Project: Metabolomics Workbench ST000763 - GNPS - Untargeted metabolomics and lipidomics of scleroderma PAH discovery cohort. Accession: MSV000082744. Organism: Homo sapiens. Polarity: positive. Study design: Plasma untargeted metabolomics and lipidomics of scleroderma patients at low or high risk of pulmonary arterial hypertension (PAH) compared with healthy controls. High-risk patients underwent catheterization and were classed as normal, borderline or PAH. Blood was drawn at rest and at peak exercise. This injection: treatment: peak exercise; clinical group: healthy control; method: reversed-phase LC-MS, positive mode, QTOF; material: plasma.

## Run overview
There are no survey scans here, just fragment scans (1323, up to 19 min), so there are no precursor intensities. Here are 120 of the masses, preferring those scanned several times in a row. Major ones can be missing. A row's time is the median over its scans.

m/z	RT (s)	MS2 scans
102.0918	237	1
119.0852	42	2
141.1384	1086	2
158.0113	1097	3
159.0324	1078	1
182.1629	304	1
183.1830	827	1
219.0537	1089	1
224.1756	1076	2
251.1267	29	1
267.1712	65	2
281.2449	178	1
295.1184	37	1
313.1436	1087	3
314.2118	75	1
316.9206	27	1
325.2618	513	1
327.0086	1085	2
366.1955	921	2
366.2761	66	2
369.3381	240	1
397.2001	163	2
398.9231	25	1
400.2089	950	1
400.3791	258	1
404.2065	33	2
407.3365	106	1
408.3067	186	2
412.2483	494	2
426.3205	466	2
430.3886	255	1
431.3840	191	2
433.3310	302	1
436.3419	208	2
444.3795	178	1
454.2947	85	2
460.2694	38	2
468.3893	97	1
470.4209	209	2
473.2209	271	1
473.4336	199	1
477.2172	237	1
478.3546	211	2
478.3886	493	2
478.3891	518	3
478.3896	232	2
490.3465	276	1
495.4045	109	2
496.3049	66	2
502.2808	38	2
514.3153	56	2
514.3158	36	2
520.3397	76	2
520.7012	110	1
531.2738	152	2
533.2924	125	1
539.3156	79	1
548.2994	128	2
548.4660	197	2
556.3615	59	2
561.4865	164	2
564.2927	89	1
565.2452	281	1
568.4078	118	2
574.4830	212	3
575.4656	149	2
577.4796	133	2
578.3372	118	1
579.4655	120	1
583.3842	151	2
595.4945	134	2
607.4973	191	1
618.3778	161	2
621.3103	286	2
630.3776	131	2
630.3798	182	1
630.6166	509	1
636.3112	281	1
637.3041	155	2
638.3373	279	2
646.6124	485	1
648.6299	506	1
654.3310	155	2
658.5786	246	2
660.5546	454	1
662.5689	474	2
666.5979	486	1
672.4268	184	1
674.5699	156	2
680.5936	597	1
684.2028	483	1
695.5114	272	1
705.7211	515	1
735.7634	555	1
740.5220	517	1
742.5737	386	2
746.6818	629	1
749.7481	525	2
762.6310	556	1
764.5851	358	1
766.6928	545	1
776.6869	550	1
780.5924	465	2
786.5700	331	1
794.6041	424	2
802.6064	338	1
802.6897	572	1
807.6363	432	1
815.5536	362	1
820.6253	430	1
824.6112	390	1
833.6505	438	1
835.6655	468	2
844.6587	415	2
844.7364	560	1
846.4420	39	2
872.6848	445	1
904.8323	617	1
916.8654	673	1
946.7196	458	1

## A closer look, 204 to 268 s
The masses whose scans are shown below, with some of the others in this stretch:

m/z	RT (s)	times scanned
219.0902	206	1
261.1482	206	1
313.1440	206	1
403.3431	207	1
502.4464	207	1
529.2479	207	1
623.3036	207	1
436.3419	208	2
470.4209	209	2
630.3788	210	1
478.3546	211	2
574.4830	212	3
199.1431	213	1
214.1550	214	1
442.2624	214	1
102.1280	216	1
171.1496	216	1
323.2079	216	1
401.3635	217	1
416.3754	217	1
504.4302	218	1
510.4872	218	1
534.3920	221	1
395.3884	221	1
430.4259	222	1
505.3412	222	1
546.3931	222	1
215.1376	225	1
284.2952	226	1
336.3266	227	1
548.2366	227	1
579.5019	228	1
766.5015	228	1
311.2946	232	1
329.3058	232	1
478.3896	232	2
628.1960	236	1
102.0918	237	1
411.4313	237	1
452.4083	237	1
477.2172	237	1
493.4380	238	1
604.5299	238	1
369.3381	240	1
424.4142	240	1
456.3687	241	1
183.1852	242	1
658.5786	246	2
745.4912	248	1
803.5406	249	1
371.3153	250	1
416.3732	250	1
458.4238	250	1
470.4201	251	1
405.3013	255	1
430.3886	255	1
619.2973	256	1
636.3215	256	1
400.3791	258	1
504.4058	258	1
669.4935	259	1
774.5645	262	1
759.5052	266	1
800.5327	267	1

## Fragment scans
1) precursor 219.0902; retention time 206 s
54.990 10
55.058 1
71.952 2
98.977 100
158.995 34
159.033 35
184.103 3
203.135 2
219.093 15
Reads as metal adduct ion.

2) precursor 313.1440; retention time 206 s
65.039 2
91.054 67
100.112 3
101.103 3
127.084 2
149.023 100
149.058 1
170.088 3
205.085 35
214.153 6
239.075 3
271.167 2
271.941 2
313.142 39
[M+H]+ of C19H20O4; probably Benzyl butyl phthalate, CCCCOC(=O)c1ccccc1C(=O)OCc1ccccc1 or a near isomer. This scan alone may not settle the call.
Peak formulas, by exact mass:
- 91.054: C7H7+
- 149.023: C8H5O3+
- 313.142: precursor

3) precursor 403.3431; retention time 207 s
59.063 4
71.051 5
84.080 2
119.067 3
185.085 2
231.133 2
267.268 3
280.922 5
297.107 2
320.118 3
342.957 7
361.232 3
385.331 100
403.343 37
Likely formula C23H46O5 ([M+H]+, ion C23H47O5+). This scan alone may not settle the call.
Ranked candidates for C23H46O5 [M+H]+:
- [3-hydroxy-2,2-bis(hydroxymethyl)propyl] octadecanoate, CCCCCCCCCCCCCCCCCC(=O)OCC(CO)(CO)CO: 0.13
- CC(CCC(C(=O)OCC(CO)(CO)CO)C(C)CC(C)(C)C)CC(C)(C)C: 0.03
- something else: 0.84
Peak formulas, by exact mass:
- 385.331: C23H45O4+
- 403.343: precursor

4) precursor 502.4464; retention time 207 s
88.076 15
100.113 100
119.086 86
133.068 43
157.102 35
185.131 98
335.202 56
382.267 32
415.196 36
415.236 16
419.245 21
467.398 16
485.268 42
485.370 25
By mass alone: 157.102 C12H13+, 119.086 C9H11+, 100.113 C6H14N+, 88.076 C4H10NO+.

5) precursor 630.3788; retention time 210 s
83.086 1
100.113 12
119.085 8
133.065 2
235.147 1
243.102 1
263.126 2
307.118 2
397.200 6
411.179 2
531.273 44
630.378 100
By mass alone: 119.085 C9H11+, 100.113 C6H14N+. Candidate ion formulas, none certain: C39H52NO6+, score 0.37.

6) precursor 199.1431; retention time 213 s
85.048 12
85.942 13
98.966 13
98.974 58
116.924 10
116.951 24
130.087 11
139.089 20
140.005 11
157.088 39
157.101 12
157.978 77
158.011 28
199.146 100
By mass alone: 130.087 C6H12NO2+.

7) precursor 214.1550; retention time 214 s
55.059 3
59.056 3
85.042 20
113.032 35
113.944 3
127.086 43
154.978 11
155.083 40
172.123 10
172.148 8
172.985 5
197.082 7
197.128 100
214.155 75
Likely formula C10H19N3O2 ([M+H]+, ion C10H20N3O2+). This scan alone may not settle the call.
Peak formulas, by exact mass:
- 127.086: C6H11N2O+
- 155.083: C7H11N2O2+
- 197.128: C10H17N2O2+
- 214.155: precursor

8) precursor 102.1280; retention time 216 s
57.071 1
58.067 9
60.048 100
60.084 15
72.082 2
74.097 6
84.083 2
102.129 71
Tentative composition C6H16N+.

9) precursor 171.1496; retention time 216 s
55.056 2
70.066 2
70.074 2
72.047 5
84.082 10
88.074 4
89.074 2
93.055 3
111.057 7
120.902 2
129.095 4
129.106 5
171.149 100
Tentative composition C9H19N2O+.

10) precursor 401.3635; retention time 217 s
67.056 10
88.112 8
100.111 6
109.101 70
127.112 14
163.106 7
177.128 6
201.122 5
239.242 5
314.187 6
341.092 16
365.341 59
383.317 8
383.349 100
Tentative composition C24H49O4+. This ion alone may not settle the call.
Peak formulas, by exact mass:
- 109.101: C8H13+
- 127.112: C8H15O+
- 177.128: C12H17O+
- 365.341: C24H45O2+

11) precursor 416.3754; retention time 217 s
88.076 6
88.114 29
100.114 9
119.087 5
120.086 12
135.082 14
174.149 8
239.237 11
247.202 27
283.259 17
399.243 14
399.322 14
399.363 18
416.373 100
Tentative composition C24H50NO4+. This scan alone may not settle the call.

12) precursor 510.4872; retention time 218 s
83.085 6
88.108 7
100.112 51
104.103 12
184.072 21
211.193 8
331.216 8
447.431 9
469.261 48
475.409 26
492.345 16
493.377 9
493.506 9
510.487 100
By mass alone: 100.112 C6H14N+, 83.085 C6H11+.

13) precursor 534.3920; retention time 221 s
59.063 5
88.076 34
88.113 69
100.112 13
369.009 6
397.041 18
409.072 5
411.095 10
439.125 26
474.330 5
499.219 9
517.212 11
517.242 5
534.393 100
Tentative composition C28H57NO6P+. This spectrum alone may not be enough to confirm it.

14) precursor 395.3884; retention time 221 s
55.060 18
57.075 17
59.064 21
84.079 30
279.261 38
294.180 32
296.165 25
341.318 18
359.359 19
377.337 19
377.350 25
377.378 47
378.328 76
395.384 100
Precursor loses H2O to 377.378.

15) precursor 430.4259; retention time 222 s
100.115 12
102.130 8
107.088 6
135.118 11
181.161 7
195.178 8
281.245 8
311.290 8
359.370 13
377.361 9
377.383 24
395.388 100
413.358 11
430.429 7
Likely formula C26H52O3 ([M+NH4]+, ion C26H56NO3+). This scan alone may not settle the call.
Ranked candidates for C26H52O3 [M+NH4]+:
- 18-hydroxyhexacosanoic acid, CCCCCCCCC(O)CCCCCCCCCCCCCCCCC(=O)O: 0.06
- 17-hydroxyhexacosanoic acid, CCCCCCCCCC(O)CCCCCCCCCCCCCCCC(=O)O: 0.05
- 16-hydroxyhexacosanoic acid, CCCCCCCCCCC(O)CCCCCCCCCCCCCCC(=O)O: 0.04
- 20-hydroxyhexacosanoic acid, CCCCCCC(O)CCCCCCCCCCCCCCCCCCC(=O)O: 0.04
- 9-hydroxyhexacosanoic acid, CCCCCCCCCCCCCCCCCC(O)CCCCCCCC(=O)O: 0.04
- something else: 0.77
Peak formulas, by exact mass:
- 135.118: C10H15+
- 359.370: C26H47+
- 395.388: C26H51O2+
- 430.429: precursor

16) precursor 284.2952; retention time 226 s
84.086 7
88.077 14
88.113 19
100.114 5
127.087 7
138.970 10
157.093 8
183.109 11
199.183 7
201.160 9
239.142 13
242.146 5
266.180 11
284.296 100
The ion is C18H38NO+.

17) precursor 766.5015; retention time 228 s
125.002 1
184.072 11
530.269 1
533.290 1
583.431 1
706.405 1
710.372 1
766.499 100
A weak lead: PC 34:6;O, C42H72NO9P, [M+H]+. This scan alone may not settle the call.
Peak formulas, by exact mass:
- 184.072: C5H15NO4P+
- 533.290: C26H46O9P+
- 766.499: precursor

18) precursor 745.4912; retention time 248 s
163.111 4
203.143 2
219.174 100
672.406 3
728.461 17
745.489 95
[M+NH4]+ of C44H61N3O6; best candidate, uncertain: CC(C)(C)c1cc(Cn2c(=O)n(Cc3cc(C(C)(C)C)c(O)c(C(C)(C)C)c3)c(=O)n(Cc3cc(C(C)(C)C)c(O)c(C(C)(C)C)c3)c2=O)ccc1O.
Ranked candidates for C44H61N3O6 [M+NH4]+:
- CC(C)(C)c1cc(Cn2c(=O)n(Cc3cc(C(C)(C)C)c(O)c(C(C)(C)C)c3)c(=O)n(Cc3cc(C(C)(C)C)c(O)c(C(C)(C)C)c3)c2=O)ccc1O: 0.67
- something else: 0.33
Peak formulas, by exact mass:
- 163.111: C11H15O+
- 219.174: C15H23O+
- 728.461: C44H62N3O6+
- 745.489: precursor

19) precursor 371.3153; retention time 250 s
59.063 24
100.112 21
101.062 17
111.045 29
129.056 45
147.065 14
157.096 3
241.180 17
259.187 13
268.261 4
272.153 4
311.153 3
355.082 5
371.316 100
The ion is C22H43O4+. This scan alone may not settle the call.

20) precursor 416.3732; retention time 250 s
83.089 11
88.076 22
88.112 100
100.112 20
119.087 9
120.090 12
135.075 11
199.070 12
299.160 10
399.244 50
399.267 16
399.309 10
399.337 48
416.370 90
By mass alone: 100.112 C6H14N+, 88.112 C5H14N+, 88.076 C4H10NO+.

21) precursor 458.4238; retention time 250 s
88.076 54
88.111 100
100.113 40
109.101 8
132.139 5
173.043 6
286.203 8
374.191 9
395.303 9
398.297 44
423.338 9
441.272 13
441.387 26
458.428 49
By mass alone: 109.101 C8H13+, 100.113 C6H14N+, 88.111 C5H14N+, 88.076 C4H10NO+.

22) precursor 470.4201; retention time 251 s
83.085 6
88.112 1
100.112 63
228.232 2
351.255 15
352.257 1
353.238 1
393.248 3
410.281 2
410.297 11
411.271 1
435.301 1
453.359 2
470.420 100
The ion is C28H56NO4+. This scan alone may not settle the call.
Peak formulas, by exact mass:
- 83.085: C6H11+
- 100.112: C6H14N+
- 470.420: precursor

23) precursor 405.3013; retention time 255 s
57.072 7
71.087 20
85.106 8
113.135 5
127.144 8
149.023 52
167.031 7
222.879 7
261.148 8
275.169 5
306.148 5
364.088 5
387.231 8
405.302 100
The ion is C25H41O4+. This scan alone may not settle the call.

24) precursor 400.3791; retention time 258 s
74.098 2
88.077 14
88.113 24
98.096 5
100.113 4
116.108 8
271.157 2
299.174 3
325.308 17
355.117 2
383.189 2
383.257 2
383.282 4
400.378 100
Likely formula C24H49NO3 ([M+H]+, ion C24H50NO3+).

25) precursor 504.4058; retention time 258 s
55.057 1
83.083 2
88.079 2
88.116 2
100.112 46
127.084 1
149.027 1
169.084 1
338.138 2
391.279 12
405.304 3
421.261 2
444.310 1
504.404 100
Tentative composition C31H54NO4+. This scan alone may not settle the call.
Peak formulas, by exact mass:
- 100.112: C6H14N+
- 504.404: precursor

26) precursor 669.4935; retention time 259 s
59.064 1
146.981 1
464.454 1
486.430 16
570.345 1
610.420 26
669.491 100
A weak lead: SM 30:1;O2, C35H71N2O6P, [M+Na]+.
Peak formulas, by exact mass:
- 610.420: C32H62NNaO6P+
- 669.491: precursor

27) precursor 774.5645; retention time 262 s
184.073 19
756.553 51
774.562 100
Likely the lipid PC 34:2;O (C42H80NO9P, [M+H]+).
Peak formulas, by exact mass:
- 184.073: C5H15NO4P+
- 756.553: C42H79NO8P+
- 774.562: precursor

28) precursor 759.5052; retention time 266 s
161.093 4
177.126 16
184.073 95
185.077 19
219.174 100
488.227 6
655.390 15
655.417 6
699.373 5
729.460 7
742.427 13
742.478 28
Precursor loses NH3 to 742.478. Candidate ion formulas, none certain: C45H67N4O6+, score 0.14.

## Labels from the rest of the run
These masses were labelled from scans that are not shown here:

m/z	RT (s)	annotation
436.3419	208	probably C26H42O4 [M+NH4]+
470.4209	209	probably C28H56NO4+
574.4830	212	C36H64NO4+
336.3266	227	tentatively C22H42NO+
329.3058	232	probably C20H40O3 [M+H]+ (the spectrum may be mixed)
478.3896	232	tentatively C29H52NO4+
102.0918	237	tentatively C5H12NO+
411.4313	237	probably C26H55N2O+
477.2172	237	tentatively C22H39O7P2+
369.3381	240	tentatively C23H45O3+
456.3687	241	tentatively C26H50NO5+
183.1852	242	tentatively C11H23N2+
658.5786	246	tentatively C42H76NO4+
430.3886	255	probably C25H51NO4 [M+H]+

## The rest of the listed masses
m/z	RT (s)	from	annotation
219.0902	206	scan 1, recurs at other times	probably a metal adduct ion (perhaps background, or a peak's tail)
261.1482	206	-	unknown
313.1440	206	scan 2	likely Benzyl butyl phthalate or an isomer, C19H20O4 [M+H]+, usually a lab contaminant
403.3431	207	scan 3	probably C23H46O5 [M+H]+
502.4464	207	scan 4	unknown
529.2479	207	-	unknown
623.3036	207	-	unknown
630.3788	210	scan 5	unknown
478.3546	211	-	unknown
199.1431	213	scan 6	unknown
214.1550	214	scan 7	probably C10H19N3O2 [M+H]+
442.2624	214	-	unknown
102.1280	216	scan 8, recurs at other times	tentatively C6H16N+ (perhaps background, or a peak's tail)
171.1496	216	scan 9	tentatively C9H19N2O+
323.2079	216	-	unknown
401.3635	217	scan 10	tentatively C24H49O4+
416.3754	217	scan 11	tentatively C24H50NO4+
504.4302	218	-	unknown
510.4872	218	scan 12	unknown
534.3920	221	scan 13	tentatively C28H57NO6P+
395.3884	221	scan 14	unknown
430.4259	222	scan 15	probably C26H52O3 [M+NH4]+
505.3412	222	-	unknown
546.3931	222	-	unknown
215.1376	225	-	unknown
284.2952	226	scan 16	probably C18H38NO+
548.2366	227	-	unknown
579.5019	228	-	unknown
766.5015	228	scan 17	tentatively PC 34:6;O, C42H72NO9P [M+H]+
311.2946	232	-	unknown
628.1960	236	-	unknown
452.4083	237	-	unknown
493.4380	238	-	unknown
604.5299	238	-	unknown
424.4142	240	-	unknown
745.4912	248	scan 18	tentatively CC(C)(C)c1cc(Cn2c(=O)n(Cc3cc(C(C)(C)C)c(O)c(C(C)(C)C)c3)c(=O)n(Cc3cc(C(C)(C)C)c(O)c(C(C)(C)C)c3)c2=O)ccc1O, C44H61N3O6 [M+NH4]+, usually a lab contaminant
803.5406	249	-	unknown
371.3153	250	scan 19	probably C22H43O4+
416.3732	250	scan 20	unknown
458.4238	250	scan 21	unknown
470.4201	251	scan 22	probably C28H56NO4+
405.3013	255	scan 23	probably C25H41O4+
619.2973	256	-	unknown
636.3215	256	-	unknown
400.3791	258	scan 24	probably C24H49NO3 [M+H]+
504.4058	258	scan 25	tentatively C31H54NO4+
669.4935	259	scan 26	tentatively SM 30:1;O2, C35H71N2O6P [M+Na]+
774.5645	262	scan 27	likely PC 34:2;O, C42H80NO9P [M+H]+
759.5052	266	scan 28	unknown
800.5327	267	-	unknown